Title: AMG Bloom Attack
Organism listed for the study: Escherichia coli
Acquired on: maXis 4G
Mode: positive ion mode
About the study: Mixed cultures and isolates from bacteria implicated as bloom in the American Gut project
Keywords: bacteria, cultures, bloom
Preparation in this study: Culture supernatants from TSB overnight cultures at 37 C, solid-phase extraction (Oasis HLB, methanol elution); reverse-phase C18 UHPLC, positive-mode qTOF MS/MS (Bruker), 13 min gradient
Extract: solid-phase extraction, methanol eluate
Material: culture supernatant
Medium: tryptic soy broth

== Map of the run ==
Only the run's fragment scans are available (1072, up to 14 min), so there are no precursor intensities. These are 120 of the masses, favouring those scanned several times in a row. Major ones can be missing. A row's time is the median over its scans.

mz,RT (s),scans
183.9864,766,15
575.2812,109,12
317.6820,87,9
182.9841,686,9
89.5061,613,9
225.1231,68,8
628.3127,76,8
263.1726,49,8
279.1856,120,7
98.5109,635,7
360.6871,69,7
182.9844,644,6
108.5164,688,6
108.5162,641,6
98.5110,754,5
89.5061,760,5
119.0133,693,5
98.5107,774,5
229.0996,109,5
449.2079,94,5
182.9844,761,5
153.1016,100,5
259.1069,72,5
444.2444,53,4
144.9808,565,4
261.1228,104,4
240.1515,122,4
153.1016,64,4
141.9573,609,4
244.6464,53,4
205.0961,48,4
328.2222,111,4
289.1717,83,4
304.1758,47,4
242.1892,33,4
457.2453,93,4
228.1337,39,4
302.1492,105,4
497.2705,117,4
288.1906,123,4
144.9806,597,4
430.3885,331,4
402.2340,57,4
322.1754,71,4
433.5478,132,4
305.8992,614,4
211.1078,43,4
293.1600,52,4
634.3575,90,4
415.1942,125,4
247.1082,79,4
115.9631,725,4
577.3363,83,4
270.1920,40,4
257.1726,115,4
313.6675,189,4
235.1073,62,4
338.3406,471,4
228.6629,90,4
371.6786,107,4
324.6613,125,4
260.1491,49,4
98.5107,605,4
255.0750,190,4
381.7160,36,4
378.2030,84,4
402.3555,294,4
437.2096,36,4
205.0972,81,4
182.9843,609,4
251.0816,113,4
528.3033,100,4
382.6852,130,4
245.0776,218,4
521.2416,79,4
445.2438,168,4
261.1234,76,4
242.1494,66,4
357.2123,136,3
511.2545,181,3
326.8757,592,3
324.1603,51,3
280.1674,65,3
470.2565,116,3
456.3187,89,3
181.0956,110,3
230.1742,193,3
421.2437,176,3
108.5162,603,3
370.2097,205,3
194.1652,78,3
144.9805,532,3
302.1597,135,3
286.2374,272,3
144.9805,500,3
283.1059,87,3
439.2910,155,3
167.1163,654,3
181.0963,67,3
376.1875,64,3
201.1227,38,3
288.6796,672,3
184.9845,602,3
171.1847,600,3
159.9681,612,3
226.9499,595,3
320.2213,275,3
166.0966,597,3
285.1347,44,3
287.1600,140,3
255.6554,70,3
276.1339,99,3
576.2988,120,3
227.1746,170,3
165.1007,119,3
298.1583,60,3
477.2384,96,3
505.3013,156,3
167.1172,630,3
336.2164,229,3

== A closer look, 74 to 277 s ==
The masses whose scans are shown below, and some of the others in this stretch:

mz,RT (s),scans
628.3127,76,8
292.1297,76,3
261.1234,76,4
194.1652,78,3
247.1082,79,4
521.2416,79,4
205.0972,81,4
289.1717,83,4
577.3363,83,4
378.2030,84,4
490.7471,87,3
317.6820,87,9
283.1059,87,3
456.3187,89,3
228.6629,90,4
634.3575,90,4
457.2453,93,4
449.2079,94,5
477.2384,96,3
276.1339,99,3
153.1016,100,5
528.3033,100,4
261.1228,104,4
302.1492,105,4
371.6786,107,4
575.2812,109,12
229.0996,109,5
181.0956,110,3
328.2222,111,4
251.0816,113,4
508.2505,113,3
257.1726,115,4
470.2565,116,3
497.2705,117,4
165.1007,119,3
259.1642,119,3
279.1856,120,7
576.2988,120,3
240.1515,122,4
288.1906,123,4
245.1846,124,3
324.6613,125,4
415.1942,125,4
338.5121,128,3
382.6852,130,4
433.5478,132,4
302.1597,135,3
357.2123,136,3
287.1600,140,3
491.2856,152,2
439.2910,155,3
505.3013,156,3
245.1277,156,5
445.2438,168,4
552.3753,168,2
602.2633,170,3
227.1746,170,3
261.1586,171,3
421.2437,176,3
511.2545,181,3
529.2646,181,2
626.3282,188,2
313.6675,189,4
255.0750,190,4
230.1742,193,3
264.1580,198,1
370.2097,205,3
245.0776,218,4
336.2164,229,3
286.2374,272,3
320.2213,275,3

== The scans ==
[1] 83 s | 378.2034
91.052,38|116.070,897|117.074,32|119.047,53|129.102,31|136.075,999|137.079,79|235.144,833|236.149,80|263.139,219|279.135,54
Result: The ion is C19H28N3O5+. Likely class: Carboxylic acids and derivatives.
Assigned peaks: 279.135: C14H19N2O4+ (loss of C5H9NO); 263.139: C14H19N2O3+; 235.144: C13H19N2O2+; 136.075: C8H10NO+; 116.070: C5H10NO2+

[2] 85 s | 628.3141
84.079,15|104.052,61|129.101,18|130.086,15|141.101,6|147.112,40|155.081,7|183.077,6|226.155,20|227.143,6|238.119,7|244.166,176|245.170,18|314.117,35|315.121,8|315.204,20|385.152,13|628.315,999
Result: C27H46N7O8S+; most likely C27H45N7O8S as [M+H]+. No structure assigned. Likely class: Polypeptides.
Assigned peaks: 628.315: precursor; 244.166: C11H22N3O3+; 226.155: C11H20N3O2+; 155.081: C7H11N2O2+; 147.112: C6H15N2O2+; 130.086: C6H12NO2+; 129.101: C6H13N2O+; 104.052: C4H10NS+; 84.079: C5H10N+
Chance of each structure for C27H45N7O8S [M+H]+: CSCCC(NC(=O)C(C)NC(=O)C1CCC(=O)N1)C(=O)NC(C)C(=O)N1CCCC1C(=O)NC(CCCCN)C(=O)O (in silico) (0.20); something else (0.80)

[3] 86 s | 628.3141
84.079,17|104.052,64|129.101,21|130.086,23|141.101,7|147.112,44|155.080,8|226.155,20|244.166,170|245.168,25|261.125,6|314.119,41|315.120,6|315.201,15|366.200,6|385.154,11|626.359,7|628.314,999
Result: C27H46N7O8S+; most likely C27H45N7O8S as [M+H]+. No structure assigned. Likely class: Polypeptides.
Assigned peaks: 628.314: precursor; 385.154: C16H25N4O5S+; 244.166: C11H22N3O3+; 226.155: C11H20N3O2+; 147.112: C6H15N2O2+; 130.086: C6H12NO2+; 104.052: C4H10NS+; 84.079: C5H10N+
Chance of each structure for C27H45N7O8S [M+H]+: CSCCC(NC(=O)C(C)NC(=O)C1CCC(=O)N1)C(=O)NC(C)C(=O)N1CCCC1C(=O)NC(CCCCN)C(=O)O (in silico) (0.20); something else (0.80)

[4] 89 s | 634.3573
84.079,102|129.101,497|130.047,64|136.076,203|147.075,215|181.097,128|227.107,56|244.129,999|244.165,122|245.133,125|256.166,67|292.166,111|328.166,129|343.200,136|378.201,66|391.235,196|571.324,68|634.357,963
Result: C30H48N7O8+; most likely C30H47N7O8 as [M+H]+. No structure assigned. Likely class: Carboxylic acids and derivatives.
Assigned peaks: 634.357: precursor; 571.324: C29H43N6O6+ (loss of CH5NO2); 256.166: C12H22N3O3+; 244.165: C11H22N3O3+; 181.097: C9H13N2O2+; 147.075: C5H11N2O3+; 136.076: C8H10NO+; 129.101: C6H13N2O+; 84.079: C5H10N+
Chance of each structure for C30H47N7O8 [M+H]+: CC(C)C(NC(=O)C(CCCCN)NC(=O)C(N)Cc1ccc(O)cc1)C(=O)N1CCCC1C(=O)NC(CCC(N)=O)C(=O)O (in silico) (0.21); CC(C)C(NC(=O)C(Cc1ccc(O)cc1)NC(=O)C(N)CCCCN)C(=O)N1CCCC1C(=O)NC(CCC(N)=O)C(=O)O (in silico) (0.04); something else (0.75)

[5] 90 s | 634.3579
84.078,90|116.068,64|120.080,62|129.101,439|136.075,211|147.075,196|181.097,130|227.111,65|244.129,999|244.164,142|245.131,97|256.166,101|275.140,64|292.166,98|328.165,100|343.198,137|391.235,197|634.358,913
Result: C30H48N7O8+; most likely C30H47N7O8 as [M+H]+. No structure assigned. Likely class: Carboxylic acids and derivatives.
Assigned peaks: 634.358: precursor; 328.165: C18H22N3O3+; 256.166: C12H22N3O3+; 244.164: C11H22N3O3+; 181.097: C9H13N2O2+; 147.075: C5H11N2O3+; 136.075: C8H10NO+; 129.101: C6H13N2O+; 120.080: C8H10N+
Chance of each structure for C30H47N7O8 [M+H]+: CC(C)C(NC(=O)C(CCCCN)NC(=O)C(N)Cc1ccc(O)cc1)C(=O)N1CCCC1C(=O)NC(CCC(N)=O)C(=O)O (in silico) (0.21); CC(C)C(NC(=O)C(Cc1ccc(O)cc1)NC(=O)C(N)CCCCN)C(=O)N1CCCC1C(=O)NC(CCC(N)=O)C(=O)O (in silico) (0.04); something else (0.75)

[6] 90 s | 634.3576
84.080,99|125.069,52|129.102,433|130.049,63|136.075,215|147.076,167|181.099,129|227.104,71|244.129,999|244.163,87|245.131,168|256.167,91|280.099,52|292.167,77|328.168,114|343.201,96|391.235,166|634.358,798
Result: C30H48N7O8+; most likely C30H47N7O8 as [M+H]+. No structure assigned. Likely class: Carboxylic acids and derivatives.
Assigned peaks: 634.358: precursor; 343.201: C20H27N2O3+; 181.099: C9H13N2O2+; 147.076: C5H11N2O3+; 136.075: C8H10NO+; 130.049: C5H8NO3+; 129.102: C6H13N2O+; 84.080: C5H10N+
Chance of each structure for C30H47N7O8 [M+H]+: CC(C)C(NC(=O)C(CCCCN)NC(=O)C(N)Cc1ccc(O)cc1)C(=O)N1CCCC1C(=O)NC(CCC(N)=O)C(=O)O (in silico) (0.21); CC(C)C(NC(=O)C(Cc1ccc(O)cc1)NC(=O)C(N)CCCCN)C(=O)N1CCCC1C(=O)NC(CCC(N)=O)C(=O)O (in silico) (0.04); something else (0.75)

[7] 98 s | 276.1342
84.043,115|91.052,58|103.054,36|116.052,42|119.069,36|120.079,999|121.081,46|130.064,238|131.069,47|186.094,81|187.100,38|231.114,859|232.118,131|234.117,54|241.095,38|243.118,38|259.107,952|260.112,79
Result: The ion is C14H18N3O3+. Likely class: Carboxylic acids and derivatives.
Assigned peaks: 259.107: C14H15N2O3+ (loss of NH3); 231.114: C13H15N2O2+ (loss of CH3NO); 130.064: C9H8N+; 120.079: C8H10N+; 91.052: C2H7N2O2+; 84.043: C4H6NO+

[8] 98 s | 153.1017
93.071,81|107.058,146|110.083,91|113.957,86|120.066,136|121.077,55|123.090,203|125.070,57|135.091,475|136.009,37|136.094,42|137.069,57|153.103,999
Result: C8H13N2O+; most likely C8H12N2O as [M+H]+. No structure assigned.
Assigned peaks: 153.103: precursor; 137.069: C7H9N2O+ (loss of CH4); 135.091: C8H11N2+ (loss of H2O); 125.070: C6H9N2O+ (loss of C2H4); 123.090: C7H11N2+ (loss of CH2O); 121.077: C7H9N2+ (loss of CH4O); 93.071: C7H9+ (loss of CH4N2O)

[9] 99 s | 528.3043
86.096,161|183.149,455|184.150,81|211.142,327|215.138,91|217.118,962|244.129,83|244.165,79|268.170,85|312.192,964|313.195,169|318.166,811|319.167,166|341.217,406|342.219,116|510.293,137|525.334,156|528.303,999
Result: C24H42N5O8+; most likely C24H41N5O8 as [M+H]+. No structure assigned. Likely class: Polypeptides.
Assigned peaks: 528.303: precursor; 510.293: C24H40N5O7+ (loss of H2O); 312.192: C15H26N3O4+; 268.170: C18H22NO+; 244.165: C11H22N3O3+; 244.129: C10H18N3O4+; 217.118: C9H17N2O4+; 215.138: C10H19N2O3+; 183.149: C10H19N2O+; 86.096: C5H12N+
Chance of each structure for C24H41N5O8 [M+H]+: CCC(C)C(NC(=O)C1CCCN1)C(=O)NC(C(=O)N1CCCC1C(=O)NC(C(=O)O)C(C)O)C(C)O (in silico) (0.08); CC(C)CC(NC(=O)C1CCCN1)C(=O)NC(C(=O)N1CCCC1C(=O)NC(C(=O)O)C(C)O)C(C)O (in silico) (0.05); something else (0.87)

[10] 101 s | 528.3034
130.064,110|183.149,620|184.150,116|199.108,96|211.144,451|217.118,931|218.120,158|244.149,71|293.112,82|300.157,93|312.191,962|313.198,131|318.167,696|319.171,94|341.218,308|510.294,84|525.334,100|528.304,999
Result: C24H42N5O8+; most likely C24H41N5O8 as [M+H]+. No structure assigned. Likely class: Polypeptides.
Assigned peaks: 528.304: precursor; 510.294: C24H40N5O7+ (loss of H2O); 312.191: C15H26N3O4+; 300.157: C13H22N3O5+; 293.112: C14H17N2O5+; 217.118: C9H17N2O4+; 211.144: C11H19N2O2+; 199.108: C9H15N2O3+; 183.149: C10H19N2O+; 130.064: C9H8N+
Chance of each structure for C24H41N5O8 [M+H]+: CCC(C)C(NC(=O)C1CCCN1)C(=O)NC(C(=O)N1CCCC1C(=O)NC(C(=O)O)C(C)O)C(C)O (in silico) (0.08); CC(C)CC(NC(=O)C1CCCN1)C(=O)NC(C(=O)N1CCCC1C(=O)NC(C(=O)O)C(C)O)C(C)O (in silico) (0.05); something else (0.87)

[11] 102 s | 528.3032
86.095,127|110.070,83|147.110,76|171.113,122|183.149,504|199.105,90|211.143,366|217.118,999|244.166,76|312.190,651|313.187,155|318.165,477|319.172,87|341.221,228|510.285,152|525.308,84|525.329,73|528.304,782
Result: C24H42N5O8+; most likely C24H41N5O8 as [M+H]+. No structure assigned. Likely class: Polypeptides.
Assigned peaks: 528.304: precursor; 318.165: C13H24N3O6+; 244.166: C11H22N3O3+; 217.118: C9H17N2O4+; 211.143: C11H19N2O2+; 183.149: C10H19N2O+; 171.113: C8H15N2O2+; 110.070: C5H8N3+; 86.095: C5H12N+
Chance of each structure for C24H41N5O8 [M+H]+: CC(C)CC(NC(=O)C1CCCN1)C(=O)NC(C(=O)N1CCCC1C(=O)NC(C(=O)O)C(C)O)C(C)O (in silico) (0.13); CCC(C)C(NC(=O)C1CCCN1)C(=O)NC(C(=O)N1CCCC1C(=O)NC(C(=O)O)C(C)O)C(C)O (in silico) (0.05); something else (0.82)

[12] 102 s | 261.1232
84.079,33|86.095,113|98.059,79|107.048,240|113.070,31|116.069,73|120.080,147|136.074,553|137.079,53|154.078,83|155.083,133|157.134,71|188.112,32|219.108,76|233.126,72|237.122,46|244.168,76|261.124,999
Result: The ion is C14H17N2O3+. Likely class: Carboxylic acids and derivatives.
Assigned peaks: 261.124: precursor; 233.126: C13H17N2O2+ (loss of CO); 136.074: C8H10NO+; 120.080: C8H10N+; 116.069: C5H10NO2+; 113.070: C5H9N2O+; 107.048: C7H7O+; 98.059: C5H8NO+; 86.095: C5H12N+

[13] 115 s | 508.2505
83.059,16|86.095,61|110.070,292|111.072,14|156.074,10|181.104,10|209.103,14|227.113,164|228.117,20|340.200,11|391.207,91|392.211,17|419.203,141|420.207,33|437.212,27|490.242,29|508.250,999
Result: C22H34N7O7+; most likely C22H33N7O7 as [M+H]+. No structure assigned. Likely class: Polypeptides.
Assigned peaks: 508.250: precursor; 490.242: C22H32N7O6+ (loss of H2O); 437.212: C19H29N6O6+ (loss of C3H5NO); 419.203: C19H27N6O5+ (loss of C3H7NO2); 391.207: C18H27N6O4+; 110.070: C5H8N3+; 86.095: C5H12N+; 83.059: C4H7N2+
Chance of each structure for C22H33N7O7 [M+H]+: CCC(C)C(NC(=O)CNC(=O)C1CCC(=O)N1)C(=O)NC(Cc1cnc[nH]1)C(=O)NC(C)C(=O)O (in silico) (0.21); something else (0.79)

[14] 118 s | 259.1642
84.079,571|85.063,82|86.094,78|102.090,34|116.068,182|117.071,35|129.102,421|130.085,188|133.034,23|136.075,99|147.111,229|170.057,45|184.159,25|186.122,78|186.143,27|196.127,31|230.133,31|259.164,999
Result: C12H23N2O4+; most likely C12H22N2O4 as [M+H]+. No structure assigned. Likely class: Carboxylic acids and derivatives.
Assigned peaks: 259.164: precursor; 147.111: C6H15N2O2+; 136.075: C8H10NO+; 130.085: C6H12NO2+; 129.102: C6H13N2O+; 102.090: C5H12NO+; 85.063: C5H9O+; 84.079: C5H10N+

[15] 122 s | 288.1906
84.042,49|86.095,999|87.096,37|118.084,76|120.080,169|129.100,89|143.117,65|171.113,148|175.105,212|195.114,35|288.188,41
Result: C13H26N3O4+; most likely C13H25N3O4 as [M+H]+. No structure assigned. Likely class: Polypeptides.
Assigned peaks: 288.188: precursor; 175.105: C7H15N2O3+; 171.113: C8H15N2O2+; 143.117: C7H15N2O+; 120.080: C8H10N+; 86.095: C5H12N+
Chance of each structure for C13H25N3O4 [M+H]+: Leu-Gly-Val, CC(C)CC(N)C(=O)NCC(=O)NC(C(=O)O)C(C)C (0.28); Ile-Gly-Val, CCC(C)C(N)C(=O)NCC(=O)NC(C(=O)O)C(C)C (0.17); something else (0.55)

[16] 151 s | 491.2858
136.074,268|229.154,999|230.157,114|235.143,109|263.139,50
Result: The ion is C25H39N4O6+. Likely class: Carboxylic acids and derivatives.
Assigned peaks: 263.139: C14H19N2O3+; 235.143: C13H19N2O2+; 229.154: C11H21N2O3+; 136.074: C8H10NO+

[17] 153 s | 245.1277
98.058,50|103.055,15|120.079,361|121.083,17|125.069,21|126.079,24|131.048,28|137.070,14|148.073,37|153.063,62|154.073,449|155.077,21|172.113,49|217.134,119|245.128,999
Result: The ion is C14H17N2O2+. Likely class: Carboxylic acids and derivatives.
Assigned peaks: 245.128: precursor; 217.134: C13H17N2O+ (loss of CO); 172.113: C12H14N+ (loss of C2H3NO2); 131.048: C9H7O+; 125.069: C6H9N2O+; 120.079: C8H10N+

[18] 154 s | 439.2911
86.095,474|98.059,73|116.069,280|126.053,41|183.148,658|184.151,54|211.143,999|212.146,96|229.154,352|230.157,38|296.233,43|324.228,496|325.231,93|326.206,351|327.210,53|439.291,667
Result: C22H39N4O5+; most likely C22H38N4O5 as [M+H]+. No structure assigned. Likely class: Polypeptides.
Assigned peaks: 439.291: precursor; 326.206: C16H28N3O4+; 324.228: C17H30N3O3+; 296.233: C16H30N3O2+; 229.154: C11H21N2O3+; 211.143: C11H19N2O2+; 183.148: C10H19N2O+; 98.059: C5H8NO+; 86.095: C5H12N+
Chance of each structure for C22H38N4O5 [M+H]+: CC(C)CC(N)C(=O)N1CCCC1C(=O)NC(CC(C)C)C(=O)N1CCCC1C(=O)O (in silico) (0.07); CCC(C)C(N)C(=O)N1CCCC1C(=O)NC(CC(C)C)C(=O)N1CCCC1C(=O)O (in silico) (0.04); CCC(C)C(NC(=O)C1CCCN1C(=O)C(N)CC(C)C)C(=O)N1CCCC1C(=O)O (in silico) (0.03); something else (0.86)

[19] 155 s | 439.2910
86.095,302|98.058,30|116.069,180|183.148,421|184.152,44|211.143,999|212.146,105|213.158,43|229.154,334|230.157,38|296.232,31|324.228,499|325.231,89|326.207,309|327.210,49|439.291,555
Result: C22H39N4O5+; most likely C22H38N4O5 as [M+H]+. No structure assigned. Likely class: Polypeptides.
Assigned peaks: 439.291: precursor; 324.228: C17H30N3O3+; 229.154: C11H21N2O3+; 213.158: C11H21N2O2+; 211.143: C11H19N2O2+; 183.148: C10H19N2O+; 86.095: C5H12N+
Chance of each structure for C22H38N4O5 [M+H]+: CC(C)CC(N)C(=O)N1CCCC1C(=O)NC(CC(C)C)C(=O)N1CCCC1C(=O)O (in silico) (0.07); CCC(C)C(N)C(=O)N1CCCC1C(=O)NC(CC(C)C)C(=O)N1CCCC1C(=O)O (in silico) (0.04); CCC(C)C(NC(=O)C1CCCN1C(=O)C(N)CC(C)C)C(=O)N1CCCC1C(=O)O (in silico) (0.03); something else (0.86)

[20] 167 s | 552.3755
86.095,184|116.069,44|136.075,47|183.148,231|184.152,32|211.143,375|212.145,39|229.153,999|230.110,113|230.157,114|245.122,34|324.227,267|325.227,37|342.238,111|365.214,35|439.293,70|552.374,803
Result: C28H50N5O6+; most likely C28H49N5O6 as [M+H]+. No structure assigned. Likely class: Carboxylic acids and derivatives.
Assigned peaks: 552.374: precursor; 324.227: C17H30N3O3+; 229.153: C11H21N2O3+; 211.143: C11H19N2O2+; 183.148: C10H19N2O+; 136.075: C8H10NO+; 86.095: C5H12N+
Chance of each structure for C28H49N5O6 [M+H]+: CC(C)CC(N)C(=O)N1CCCC1C(=O)NC(CC(C)C)C(=O)N1CCCC1C(=O)NC(CC(C)C)C(=O)O (0.33); CCC(C)C(N)C(=O)N1CCCC1C(=O)NC(C(=O)N1CCCC1C(=O)NC(C(=O)O)C(C)CC)C(C)CC (in silico) (0.10); something else (0.57)

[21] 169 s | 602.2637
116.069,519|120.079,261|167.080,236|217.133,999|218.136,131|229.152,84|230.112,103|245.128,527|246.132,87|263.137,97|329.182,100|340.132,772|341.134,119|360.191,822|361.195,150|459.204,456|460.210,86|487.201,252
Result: C29H40N5O7S+; most likely C29H39N5O7S as [M+H]+. No structure assigned.
Assigned peaks: 340.132: C15H22N3O4S+; 245.128: C14H17N2O2+; 230.112: C9H16N3O4+; 217.133: C13H17N2O+; 167.080: C8H11N2O2+; 116.069: C5H10NO2+
Chance of each structure for C29H39N5O7S [M+H]+: CSCCC(NC(=O)C1CCC(=O)N1)C(=O)N1CCCC1C(=O)NC(Cc1ccccc1)C(=O)N1CCCC1C(=O)O (in silico) (0.22); something else (0.78)

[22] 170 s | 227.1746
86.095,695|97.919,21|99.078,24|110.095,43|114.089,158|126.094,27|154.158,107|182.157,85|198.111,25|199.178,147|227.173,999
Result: C12H23N2O2+; most likely C12H22N2O2 as [M+H]+. No structure assigned. Likely class: Carboxylic acids and derivatives.
Assigned peaks: 227.173: precursor; 199.178: C11H23N2O+ (loss of CO); 154.158: C10H20N+ (loss of C2H3NO2); 114.089: C6H12NO+; 110.095: C7H12N+; 86.095: C5H12N+
Chance of each structure for C12H22N2O2 [M+H]+: Cyclo(L-leucyl-leucyl), CC(C)CC1NC(=O)C(CC(C)C)NC1=O (0.51); Cyclo-(Leu-Ile), CCC(C)C1N=C(O)C(CC(C)C)N=C1O (0.04); something else (0.45)

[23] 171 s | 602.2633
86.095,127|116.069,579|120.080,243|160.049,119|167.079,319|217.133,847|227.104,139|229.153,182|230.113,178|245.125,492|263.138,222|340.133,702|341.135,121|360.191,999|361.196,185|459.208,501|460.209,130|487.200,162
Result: C29H40N5O7S+; most likely C29H39N5O7S as [M+H]+. No structure assigned. Likely class: Polypeptides.
Assigned peaks: 263.138: C14H19N2O3+; 245.125: C9H17N4O4+; 230.113: C9H16N3O4+; 229.153: C11H21N2O3+; 217.133: C13H17N2O+; 160.049: C8H6N3O+; 120.080: C8H10N+; 86.095: C5H12N+
Chance of each structure for C29H39N5O7S [M+H]+: CSCCC(NC(=O)C1CCC(=O)N1)C(=O)N1CCCC1C(=O)NC(Cc1ccccc1)C(=O)N1CCCC1C(=O)O (in silico) (0.21); something else (0.79)

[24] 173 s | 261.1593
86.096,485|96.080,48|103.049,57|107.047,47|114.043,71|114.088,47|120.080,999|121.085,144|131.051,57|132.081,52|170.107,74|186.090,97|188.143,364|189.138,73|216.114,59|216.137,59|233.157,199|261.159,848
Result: Ion formula probably C15H21N2O2+.
Assigned peaks: 261.159: precursor; 216.137: C14H18NO+ (loss of CH3NO); 189.138: C12H17N2+ (loss of C3H4O2); 188.143: C13H18N+ (loss of C2H3NO2); 186.090: C12H12NO+ (loss of C3H9NO); 132.081: C9H10N+; 120.080: C8H10N+; 103.049: C3H7N2O2+; 96.080: C6H10N+; 86.096: C5H12N+

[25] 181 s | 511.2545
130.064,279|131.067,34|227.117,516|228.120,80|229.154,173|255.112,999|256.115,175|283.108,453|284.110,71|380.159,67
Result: C27H35N4O6+; most likely C27H34N4O6 as [M+H]+. No structure assigned.
Assigned peaks: 380.159: C21H22N3O4+; 283.108: C16H15N2O3+; 255.112: C15H15N2O2+; 229.154: C11H21N2O3+; 227.117: C14H15N2O+; 130.064: C9H8N+

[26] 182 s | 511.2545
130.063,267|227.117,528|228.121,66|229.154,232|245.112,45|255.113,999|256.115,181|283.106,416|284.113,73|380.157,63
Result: C27H35N4O6+; most likely C27H34N4O6 as [M+H]+. No structure assigned.
Assigned peaks: 380.157: C21H22N3O4+; 284.113: C13H18NO6+; 255.113: C15H15N2O2+; 245.112: C10H17N2O5+; 229.154: C11H21N2O3+; 227.117: C14H15N2O+; 130.063: C9H8N+

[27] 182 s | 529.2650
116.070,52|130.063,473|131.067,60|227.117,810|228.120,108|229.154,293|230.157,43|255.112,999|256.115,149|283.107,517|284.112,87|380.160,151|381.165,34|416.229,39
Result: The ion is C27H37N4O7+. This ion alone may not settle the call.
Assigned peaks: 283.107: C16H15N2O3+; 255.112: C15H15N2O2+; 229.154: C11H21N2O3+; 227.117: C14H15N2O+; 130.063: C9H8N+; 116.070: C5H10NO2+

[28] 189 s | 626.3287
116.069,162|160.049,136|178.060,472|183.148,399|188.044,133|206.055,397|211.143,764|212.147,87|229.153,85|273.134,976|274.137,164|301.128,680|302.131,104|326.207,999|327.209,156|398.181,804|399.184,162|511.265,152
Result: C31H44N7O7+; most likely C31H43N7O7 as [M+H]+. No structure assigned. Likely class: Carboxylic acids and derivatives.
Assigned peaks: 229.153: C11H21N2O3+; 211.143: C11H19N2O2+; 206.055: C9H8N3O3+; 188.044: C9H6N3O2+; 183.148: C10H19N2O+; 178.060: C8H8N3O2+; 160.049: C8H6N3O+

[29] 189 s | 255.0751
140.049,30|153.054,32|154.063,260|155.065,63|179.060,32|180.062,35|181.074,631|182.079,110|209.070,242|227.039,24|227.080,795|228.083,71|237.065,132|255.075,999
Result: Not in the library, but it fragments like 11-Hydroxycanthin-6-one (O=c1cccc2c1c1cc[nH]c3ccc(=O)n2c31) offset by +18.0106 = +H2O. Ion formula C14H11N2O3+. The formula is firmer than the structure.
Assigned peaks: 255.075: precursor; 237.065: C14H9N2O2+ (loss of H2O); 227.080: C13H11N2O2+ (loss of CO); 209.070: C13H9N2O+ (loss of CH2O2); 181.074: C12H9N2+ (loss of C2H2O3); 179.060: C12H7N2+ (loss of C2H4O3); 140.049: C10H6N+

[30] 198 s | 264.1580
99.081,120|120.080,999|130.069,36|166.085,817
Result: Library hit: Phe-C6:0; C15H21NO3; [M+H]+; CCCCCC(=O)NC(Cc1ccccc1)C(=O)O. A positional isomer or stereoisomer could give the same spectrum.
Assigned peaks: 166.085: C9H12NO2+ (loss of C6H10O); 120.080: C8H10N+ phenylalanine immonium; 99.081: C6H11O+

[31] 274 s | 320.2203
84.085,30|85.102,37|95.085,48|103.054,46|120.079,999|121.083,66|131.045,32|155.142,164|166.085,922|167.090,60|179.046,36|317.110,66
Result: Level 3: C19H29NO3 | [M+H]+ | Phe-C10:0 or isomer | O=C(CCCCCCCCC)NC(Cc1ccccc1)C(=O)O.
Assigned peaks: 166.085: C9H12NO2+; 155.142: C10H19O+; 120.079: C8H10N+; 103.054: C8H7+; 95.085: C7H11+; 85.102: C6H13+

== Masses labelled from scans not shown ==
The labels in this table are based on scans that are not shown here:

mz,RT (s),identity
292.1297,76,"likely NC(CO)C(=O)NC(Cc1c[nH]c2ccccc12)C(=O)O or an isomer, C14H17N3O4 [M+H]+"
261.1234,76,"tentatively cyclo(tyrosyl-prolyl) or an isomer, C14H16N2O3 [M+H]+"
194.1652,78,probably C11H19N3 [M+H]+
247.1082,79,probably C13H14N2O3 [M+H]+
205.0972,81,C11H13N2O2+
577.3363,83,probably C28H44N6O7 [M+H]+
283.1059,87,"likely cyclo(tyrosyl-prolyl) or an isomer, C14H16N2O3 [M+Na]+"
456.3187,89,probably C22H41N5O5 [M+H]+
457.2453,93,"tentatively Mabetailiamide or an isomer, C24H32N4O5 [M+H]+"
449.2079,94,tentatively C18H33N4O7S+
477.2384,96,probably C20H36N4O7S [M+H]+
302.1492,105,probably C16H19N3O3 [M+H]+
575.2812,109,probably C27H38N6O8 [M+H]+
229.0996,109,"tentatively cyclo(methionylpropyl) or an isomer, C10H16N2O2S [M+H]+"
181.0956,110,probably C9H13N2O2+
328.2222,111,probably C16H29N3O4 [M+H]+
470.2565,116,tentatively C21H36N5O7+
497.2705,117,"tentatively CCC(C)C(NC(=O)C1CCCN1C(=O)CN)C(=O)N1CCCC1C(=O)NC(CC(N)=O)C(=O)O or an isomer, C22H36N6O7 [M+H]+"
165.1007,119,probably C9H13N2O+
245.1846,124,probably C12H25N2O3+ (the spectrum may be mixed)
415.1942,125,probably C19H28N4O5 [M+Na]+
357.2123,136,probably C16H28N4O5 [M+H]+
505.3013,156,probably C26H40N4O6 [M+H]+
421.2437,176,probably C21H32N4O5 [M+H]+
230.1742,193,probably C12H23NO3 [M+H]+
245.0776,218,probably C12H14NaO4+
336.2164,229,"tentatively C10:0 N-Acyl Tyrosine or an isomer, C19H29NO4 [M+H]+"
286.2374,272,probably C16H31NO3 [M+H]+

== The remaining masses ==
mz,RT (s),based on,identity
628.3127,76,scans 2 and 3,probably C27H45N7O8S [M+H]+
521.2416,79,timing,probably [2M+H]+ of the molecule that gives 261.1234 (tentatively cyclo(tyrosyl-prolyl) or an isomer)
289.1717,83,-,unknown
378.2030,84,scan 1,C19H28N3O5+
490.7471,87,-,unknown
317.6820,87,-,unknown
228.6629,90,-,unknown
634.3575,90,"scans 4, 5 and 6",probably C30H47N7O8 [M+H]+
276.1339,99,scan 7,C14H18N3O3+
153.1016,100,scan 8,probably C8H12N2O [M+H]+
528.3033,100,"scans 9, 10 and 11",probably C24H41N5O8 [M+H]+
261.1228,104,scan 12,C14H17N2O3+
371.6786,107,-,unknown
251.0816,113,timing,probably [M+Na]+ of the molecule that gives 229.0996 (tentatively cyclo(methionylpropyl) or an isomer)
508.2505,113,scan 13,probably C22H33N7O7 [M+H]+
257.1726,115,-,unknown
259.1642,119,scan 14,probably C12H22N2O4 [M+H]+
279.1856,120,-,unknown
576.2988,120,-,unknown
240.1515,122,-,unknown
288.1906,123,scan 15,probably C13H25N3O4 [M+H]+
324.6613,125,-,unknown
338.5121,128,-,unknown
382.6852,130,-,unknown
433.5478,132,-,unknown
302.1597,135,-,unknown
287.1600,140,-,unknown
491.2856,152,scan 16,C25H39N4O6+
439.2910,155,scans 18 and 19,probably C22H38N4O5 [M+H]+
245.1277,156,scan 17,C14H17N2O2+
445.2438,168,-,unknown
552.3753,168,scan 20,probably C28H49N5O6 [M+H]+
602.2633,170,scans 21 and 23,probably C29H39N5O7S [M+H]+
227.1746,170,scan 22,probably C12H22N2O2 [M+H]+
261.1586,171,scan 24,tentatively C15H21N2O2+
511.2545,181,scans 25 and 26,probably C27H34N4O6 [M+H]+
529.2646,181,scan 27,probably C27H37N4O7+
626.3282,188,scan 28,probably C31H43N7O7 [M+H]+
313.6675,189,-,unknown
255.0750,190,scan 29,C14H11N2O3+
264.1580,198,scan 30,"putatively Phe-C6:0, C15H21NO3 [M+H]+"
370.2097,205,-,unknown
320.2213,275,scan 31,"tentatively Phe-C10:0 or an isomer, C19H29NO3 [M+H]+"

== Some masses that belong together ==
- At 76 s, 2 masses probably come from one molecule, tentatively cyclo(tyrosyl-prolyl) or an isomer (C14H16N2O3): 261.1234 [M+H]+ and 521.2416 [2M+H]+.
- At 109 s, 2 masses probably come from one molecule, tentatively cyclo(methionylpropyl) or an isomer (C10H16N2O2S): 229.0996 [M+H]+ and 251.0816 [M+Na]+.